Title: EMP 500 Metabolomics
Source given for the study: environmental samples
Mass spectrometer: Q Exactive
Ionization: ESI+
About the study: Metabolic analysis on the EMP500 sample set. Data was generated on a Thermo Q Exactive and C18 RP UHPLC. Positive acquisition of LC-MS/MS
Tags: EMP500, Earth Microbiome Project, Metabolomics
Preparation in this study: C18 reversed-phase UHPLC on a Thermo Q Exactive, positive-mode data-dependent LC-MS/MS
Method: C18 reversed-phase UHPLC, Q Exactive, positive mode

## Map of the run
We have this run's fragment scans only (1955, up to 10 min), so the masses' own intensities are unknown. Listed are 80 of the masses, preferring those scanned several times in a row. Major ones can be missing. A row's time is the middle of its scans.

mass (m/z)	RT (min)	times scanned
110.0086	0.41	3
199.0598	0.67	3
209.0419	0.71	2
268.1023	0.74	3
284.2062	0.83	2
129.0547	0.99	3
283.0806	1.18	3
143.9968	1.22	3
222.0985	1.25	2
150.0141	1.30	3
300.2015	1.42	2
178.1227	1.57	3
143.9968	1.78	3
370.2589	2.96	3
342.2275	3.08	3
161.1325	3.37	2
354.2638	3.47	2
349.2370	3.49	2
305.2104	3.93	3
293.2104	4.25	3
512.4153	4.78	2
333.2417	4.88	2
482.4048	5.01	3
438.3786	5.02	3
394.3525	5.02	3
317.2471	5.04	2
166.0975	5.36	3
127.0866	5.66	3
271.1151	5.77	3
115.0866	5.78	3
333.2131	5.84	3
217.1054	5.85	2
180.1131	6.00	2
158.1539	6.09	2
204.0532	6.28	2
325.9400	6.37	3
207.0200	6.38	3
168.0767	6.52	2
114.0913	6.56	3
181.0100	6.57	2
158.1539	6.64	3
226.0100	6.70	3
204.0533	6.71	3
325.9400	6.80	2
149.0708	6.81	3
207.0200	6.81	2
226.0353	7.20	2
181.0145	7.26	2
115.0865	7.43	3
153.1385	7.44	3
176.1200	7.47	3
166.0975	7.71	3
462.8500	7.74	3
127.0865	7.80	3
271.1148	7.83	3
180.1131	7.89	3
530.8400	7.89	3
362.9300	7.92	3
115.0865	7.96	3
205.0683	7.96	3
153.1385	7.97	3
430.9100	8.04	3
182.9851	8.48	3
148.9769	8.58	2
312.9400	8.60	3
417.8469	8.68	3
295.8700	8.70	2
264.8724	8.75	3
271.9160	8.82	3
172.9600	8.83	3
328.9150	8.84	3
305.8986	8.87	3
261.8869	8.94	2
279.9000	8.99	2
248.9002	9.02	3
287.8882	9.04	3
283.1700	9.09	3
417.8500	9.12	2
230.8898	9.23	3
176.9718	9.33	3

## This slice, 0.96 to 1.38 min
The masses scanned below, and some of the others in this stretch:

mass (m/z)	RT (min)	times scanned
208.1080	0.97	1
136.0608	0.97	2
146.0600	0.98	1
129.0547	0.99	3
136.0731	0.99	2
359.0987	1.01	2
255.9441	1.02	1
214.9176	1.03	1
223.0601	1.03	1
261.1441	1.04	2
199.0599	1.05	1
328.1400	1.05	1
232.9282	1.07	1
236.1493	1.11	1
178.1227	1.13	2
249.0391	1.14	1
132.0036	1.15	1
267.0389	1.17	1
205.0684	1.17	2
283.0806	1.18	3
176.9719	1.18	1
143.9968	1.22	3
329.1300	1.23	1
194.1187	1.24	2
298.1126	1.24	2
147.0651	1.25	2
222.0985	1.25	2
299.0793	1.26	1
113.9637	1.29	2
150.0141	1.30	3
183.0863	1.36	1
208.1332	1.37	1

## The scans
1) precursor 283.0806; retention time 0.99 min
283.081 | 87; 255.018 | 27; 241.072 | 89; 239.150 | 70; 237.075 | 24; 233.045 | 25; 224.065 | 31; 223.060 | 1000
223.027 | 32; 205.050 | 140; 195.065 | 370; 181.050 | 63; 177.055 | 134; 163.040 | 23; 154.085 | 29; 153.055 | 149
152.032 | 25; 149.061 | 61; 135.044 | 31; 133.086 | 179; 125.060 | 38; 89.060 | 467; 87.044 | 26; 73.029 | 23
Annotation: The ion is C13H15O7+. Confidence 1.00.
Peaks:
- 89.060 = C4H9O2+
- 149.061 = C9H9O2+
- 153.055 = C8H9O3+
- 177.055 = C10H9O3+
- 181.050 = C9H9O4+
- 195.065 = C10H11O4+ (loss of C3H4O3)
- 205.050 = C11H9O4+ (loss of C2H6O3)
- 223.060 = C11H11O5+ (loss of C2H4O2)
- 241.072 = C11H13O6+ (loss of C2H2O)
- 283.081 = precursor

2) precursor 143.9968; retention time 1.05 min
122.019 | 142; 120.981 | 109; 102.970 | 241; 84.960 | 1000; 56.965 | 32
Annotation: Reads as inorganic or metal-containing ion. Confidence 0.80.

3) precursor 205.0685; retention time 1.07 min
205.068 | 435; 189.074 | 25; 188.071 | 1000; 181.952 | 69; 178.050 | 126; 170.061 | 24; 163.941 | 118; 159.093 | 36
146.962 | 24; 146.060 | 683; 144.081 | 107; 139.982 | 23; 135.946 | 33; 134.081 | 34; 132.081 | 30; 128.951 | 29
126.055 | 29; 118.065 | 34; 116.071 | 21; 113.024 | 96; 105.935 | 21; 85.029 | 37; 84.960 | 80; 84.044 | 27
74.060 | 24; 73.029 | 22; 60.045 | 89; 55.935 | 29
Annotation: Tentative composition C6H14NaO6+. This scan alone may not settle the call. Some main peaks are unassigned, so the spectrum may be mixed.

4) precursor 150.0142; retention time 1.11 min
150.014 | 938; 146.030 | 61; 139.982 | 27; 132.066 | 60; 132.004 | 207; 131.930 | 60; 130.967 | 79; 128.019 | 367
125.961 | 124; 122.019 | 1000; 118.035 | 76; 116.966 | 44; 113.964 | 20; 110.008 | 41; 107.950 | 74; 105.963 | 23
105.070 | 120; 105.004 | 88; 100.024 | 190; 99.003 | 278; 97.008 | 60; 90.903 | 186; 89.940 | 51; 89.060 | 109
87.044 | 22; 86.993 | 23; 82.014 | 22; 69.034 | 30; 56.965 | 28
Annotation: Losses from the precursor: H2O to 132.004, CO to 122.019. No confident formula. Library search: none.

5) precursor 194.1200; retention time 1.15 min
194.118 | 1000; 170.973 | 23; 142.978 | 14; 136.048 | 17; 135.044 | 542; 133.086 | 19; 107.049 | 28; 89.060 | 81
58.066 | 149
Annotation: C11H16NO2+; most likely C11H15NO2 as [M+H]+. No structure assigned. Confidence 0.84.
Possible structures for C11H15NO2 [M+H]+ (probability):
- Butyl 4-aminobenzoate, CCCCOC(=O)c1ccc(N)cc1: 0.20
- pentyl pyridine-4-carboxylate, CCCCCOC(=O)c1ccncc1: 0.04
- something else: 0.76
Peaks:
- 58.066 = C3H8N+
- 107.049 = C7H7O+ (loss of C4H9NO)
- 135.044 = C8H7O2+ (loss of C3H9N)
- 194.118 = precursor

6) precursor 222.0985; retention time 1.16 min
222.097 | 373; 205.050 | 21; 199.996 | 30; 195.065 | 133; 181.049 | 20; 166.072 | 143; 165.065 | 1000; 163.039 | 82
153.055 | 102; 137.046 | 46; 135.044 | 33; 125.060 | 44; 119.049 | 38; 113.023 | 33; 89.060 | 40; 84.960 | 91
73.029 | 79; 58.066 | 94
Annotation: The ion is C9H12N5O2+. Confidence 1.00.
Peaks:
- 58.066 = C3H8N+
- 73.029 = C3H5O2+
- 137.046 = C5H5N4O+ (loss of C4H7NO)
- 165.065 = C6H7N5O+•
- 166.072 = C6H8N5O+ (loss of C3H4O)
- 222.097 = precursor

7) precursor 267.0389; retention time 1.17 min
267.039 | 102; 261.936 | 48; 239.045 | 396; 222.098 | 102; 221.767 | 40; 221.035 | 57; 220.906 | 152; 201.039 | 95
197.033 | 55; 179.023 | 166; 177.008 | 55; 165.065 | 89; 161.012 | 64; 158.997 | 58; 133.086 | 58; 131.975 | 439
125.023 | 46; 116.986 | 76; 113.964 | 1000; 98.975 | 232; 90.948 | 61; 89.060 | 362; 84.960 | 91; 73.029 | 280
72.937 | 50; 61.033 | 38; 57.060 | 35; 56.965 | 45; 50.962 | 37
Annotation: Reads as metal adduct ion. This scan alone may not settle the call. Confidence 0.74.

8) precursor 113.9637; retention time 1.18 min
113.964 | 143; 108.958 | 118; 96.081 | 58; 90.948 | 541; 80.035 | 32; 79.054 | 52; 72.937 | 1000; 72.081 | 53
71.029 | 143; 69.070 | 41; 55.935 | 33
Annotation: Probably not a sample metabolite as such: iron adduct ion, FeC2H4NO+. Confidence 0.97.

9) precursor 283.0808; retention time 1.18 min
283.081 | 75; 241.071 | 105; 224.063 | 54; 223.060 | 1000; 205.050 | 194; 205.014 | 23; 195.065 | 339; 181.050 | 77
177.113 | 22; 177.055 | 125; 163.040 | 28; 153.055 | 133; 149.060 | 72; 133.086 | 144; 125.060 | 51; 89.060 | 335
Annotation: The ion is C13H15O7+. Confidence 1.00.
Peaks:
- 89.060 = C4H9O2+
- 125.060 = C7H9O2+
- 149.060 = C9H9O2+
- 153.055 = C8H9O3+
- 177.055 = C10H9O3+
- 181.050 = C9H9O4+
- 195.065 = C10H11O4+ (loss of C3H4O3)
- 205.050 = C11H9O4+ (loss of C2H6O3)
- 223.060 = C11H11O5+ (loss of C2H4O2)
- 241.071 = C11H13O6+ (loss of C2H2O)
- 283.081 = precursor

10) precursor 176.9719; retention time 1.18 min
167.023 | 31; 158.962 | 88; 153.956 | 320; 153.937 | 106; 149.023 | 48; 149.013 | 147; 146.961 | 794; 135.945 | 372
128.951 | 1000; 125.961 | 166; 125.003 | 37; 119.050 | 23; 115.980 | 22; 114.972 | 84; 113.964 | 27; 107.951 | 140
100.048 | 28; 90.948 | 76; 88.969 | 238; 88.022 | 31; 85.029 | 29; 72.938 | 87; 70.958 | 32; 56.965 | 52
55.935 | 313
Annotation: Reads as inorganic or metal-containing ion. Confidence 0.80.

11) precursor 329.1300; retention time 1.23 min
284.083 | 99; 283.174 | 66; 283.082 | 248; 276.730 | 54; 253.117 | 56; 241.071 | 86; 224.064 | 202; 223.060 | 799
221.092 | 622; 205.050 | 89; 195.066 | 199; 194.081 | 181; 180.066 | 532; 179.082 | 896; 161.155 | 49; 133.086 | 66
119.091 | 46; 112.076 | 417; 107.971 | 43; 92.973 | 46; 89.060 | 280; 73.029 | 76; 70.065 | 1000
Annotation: Fragments with one fitting formula: 89.060 C4H9O2+, 73.029 C3H5O2+, 70.065 C4H8N+. Possible markers: 89.060 (polyethylene glycol unit), 70.065 (proline immonium). No confident formula. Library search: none.

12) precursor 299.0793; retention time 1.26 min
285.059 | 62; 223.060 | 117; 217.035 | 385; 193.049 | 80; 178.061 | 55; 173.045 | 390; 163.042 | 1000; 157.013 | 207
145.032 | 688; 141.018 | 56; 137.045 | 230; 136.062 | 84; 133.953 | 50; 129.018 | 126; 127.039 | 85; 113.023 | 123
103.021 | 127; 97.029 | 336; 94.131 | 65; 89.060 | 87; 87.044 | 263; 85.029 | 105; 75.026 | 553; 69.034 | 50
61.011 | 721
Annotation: Level 3: C11H14N4O4S | [M+H]+ | 5'-Methylthioinosine or isomer | CSCC1OC(n2cnc3c(=O)nc[nH]c32)C(O)C1O.
Peaks:
- 61.011 = C2H5S+
- 69.034 = C4H5O+
- 75.026 = C3H7S+
- 97.029 = C5H5O2+
- 103.021 = C4H7OS+
- 137.045 = C5H5N4O+
- 145.032 = C6H9O2S+
- 163.042 = C6H11O3S+

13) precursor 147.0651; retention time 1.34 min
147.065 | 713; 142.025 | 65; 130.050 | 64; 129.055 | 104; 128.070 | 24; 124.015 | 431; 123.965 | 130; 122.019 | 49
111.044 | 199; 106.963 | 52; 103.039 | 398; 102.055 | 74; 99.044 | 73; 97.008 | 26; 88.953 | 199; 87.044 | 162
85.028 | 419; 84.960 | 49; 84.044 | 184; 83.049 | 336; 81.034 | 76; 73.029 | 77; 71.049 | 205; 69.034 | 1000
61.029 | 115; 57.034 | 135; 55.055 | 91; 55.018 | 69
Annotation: The ion is C6H11O4+. May be an in-source fragment. Confidence 1.00.
Peaks:
- 55.018 = C3H3O+ (loss of C3H8O3)
- 55.055 = C4H7+ (loss of C2H4O4)
- 57.034 = C3H5O+ (loss of C3H6O3)
- 61.029 = C2H5O2+ (loss of C4H6O2)
- 69.034 = C4H5O+ (loss of C2H6O3)
- 71.049 = C4H7O+ (loss of C2H4O3)
- 73.029 = C3H5O2+ (loss of C3H6O2)
- 81.034 = C5H5O+
- 83.049 = C5H7O+ (loss of CH2O2 + H2O)
- 85.028 = C4H5O2+ (loss of C2H6O2)
- 87.044 = C4H7O2+ (loss of C2H4O2)
- 99.044 = C5H7O2+ (loss of CH4O2)
- 103.039 = C4H7O3+ (loss of C2H4O)
- 111.044 = C6H7O2+ (loss of 2 H2O)
- 129.055 = C6H9O3+ (loss of H2O)
- 147.065 = precursor

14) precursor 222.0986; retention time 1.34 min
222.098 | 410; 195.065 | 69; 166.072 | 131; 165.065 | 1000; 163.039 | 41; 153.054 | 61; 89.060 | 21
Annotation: C9H12N5O2+; most likely C9H11N5O2 as [M+H]+. No structure assigned. Confidence 0.93. Class: Pteridines and derivatives.
Peaks:
- 165.065 = C6H7N5O+•
- 166.072 = C6H8N5O+ (loss of C3H4O)
- 222.098 = precursor

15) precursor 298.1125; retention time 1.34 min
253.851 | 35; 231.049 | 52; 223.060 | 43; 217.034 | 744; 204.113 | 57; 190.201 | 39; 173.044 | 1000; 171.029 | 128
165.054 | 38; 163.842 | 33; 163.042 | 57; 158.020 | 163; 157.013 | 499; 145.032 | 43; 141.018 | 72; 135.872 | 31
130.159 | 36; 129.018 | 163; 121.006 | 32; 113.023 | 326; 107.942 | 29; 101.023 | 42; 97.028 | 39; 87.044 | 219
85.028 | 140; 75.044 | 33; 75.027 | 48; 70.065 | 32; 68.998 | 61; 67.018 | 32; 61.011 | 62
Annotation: Tentative composition C10H20NO9+. Confidence 0.51.
Peaks:
- 68.998 = C3HO2+
- 85.028 = C4H5O2+
- 87.044 = C4H7O2+
- 101.023 = C4H5O3+
- 113.023 = C5H5O3+
- 129.018 = C5H5O4+
- 141.018 = C6H5O4+
- 157.013 = C6H5O5+
- 158.020 = C6H6O5+•
- 171.029 = C7H7O5+
- 173.044 = C7H9O5+
- 217.034 = C8H9O7+
- 231.049 = C9H11O7+

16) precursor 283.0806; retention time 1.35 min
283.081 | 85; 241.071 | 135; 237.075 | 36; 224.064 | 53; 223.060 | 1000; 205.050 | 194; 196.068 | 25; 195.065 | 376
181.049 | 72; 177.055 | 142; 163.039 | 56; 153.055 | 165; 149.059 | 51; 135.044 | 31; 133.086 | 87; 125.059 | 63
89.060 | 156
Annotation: The ion is C13H15O7+. Confidence 1.00.
Peaks:
- 89.060 = C4H9O2+
- 125.059 = C7H9O2+
- 149.059 = C9H9O2+
- 153.055 = C8H9O3+
- 163.039 = C9H7O3+
- 177.055 = C10H9O3+
- 181.049 = C9H9O4+
- 195.065 = C10H11O4+ (loss of C3H4O3)
- 205.050 = C11H9O4+ (loss of C2H6O3)
- 223.060 = C11H11O5+ (loss of C2H4O2)
- 241.071 = C11H13O6+ (loss of C2H2O)
- 283.081 = precursor

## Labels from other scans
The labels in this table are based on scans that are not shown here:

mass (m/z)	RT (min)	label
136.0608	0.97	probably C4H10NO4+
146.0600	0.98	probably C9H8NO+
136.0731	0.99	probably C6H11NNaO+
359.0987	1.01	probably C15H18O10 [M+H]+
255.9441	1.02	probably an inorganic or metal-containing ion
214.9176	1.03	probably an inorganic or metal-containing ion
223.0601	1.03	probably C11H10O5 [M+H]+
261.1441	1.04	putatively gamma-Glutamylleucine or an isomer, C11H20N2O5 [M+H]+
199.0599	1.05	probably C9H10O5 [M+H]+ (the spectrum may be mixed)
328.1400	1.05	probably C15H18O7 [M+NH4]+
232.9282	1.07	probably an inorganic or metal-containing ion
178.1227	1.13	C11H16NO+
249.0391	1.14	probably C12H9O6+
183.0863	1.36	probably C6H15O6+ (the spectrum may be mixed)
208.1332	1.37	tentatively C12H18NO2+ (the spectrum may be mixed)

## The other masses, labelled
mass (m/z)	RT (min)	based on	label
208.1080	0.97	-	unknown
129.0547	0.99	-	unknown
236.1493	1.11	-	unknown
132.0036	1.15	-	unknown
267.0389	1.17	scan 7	probably a metal adduct ion
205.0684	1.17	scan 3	tentatively C6H14NaO6+ (the spectrum may be mixed)
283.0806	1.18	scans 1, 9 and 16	C13H15O7+
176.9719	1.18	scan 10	probably an inorganic or metal-containing ion
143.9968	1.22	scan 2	probably an inorganic or metal-containing ion
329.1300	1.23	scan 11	unknown
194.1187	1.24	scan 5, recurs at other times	probably C11H15NO2 [M+H]+ (perhaps background, or a peak's tail)
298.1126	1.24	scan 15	tentatively C10H20NO9+
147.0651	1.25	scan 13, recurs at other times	C6H11O4+ (perhaps background, or a peak's tail)
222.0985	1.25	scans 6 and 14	probably C9H11N5O2 [M+H]+
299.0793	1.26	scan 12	tentatively 5'-Methylthioinosine or an isomer, C11H14N4O4S [M+H]+
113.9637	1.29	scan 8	probably an iron adduct ion
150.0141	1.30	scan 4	unknown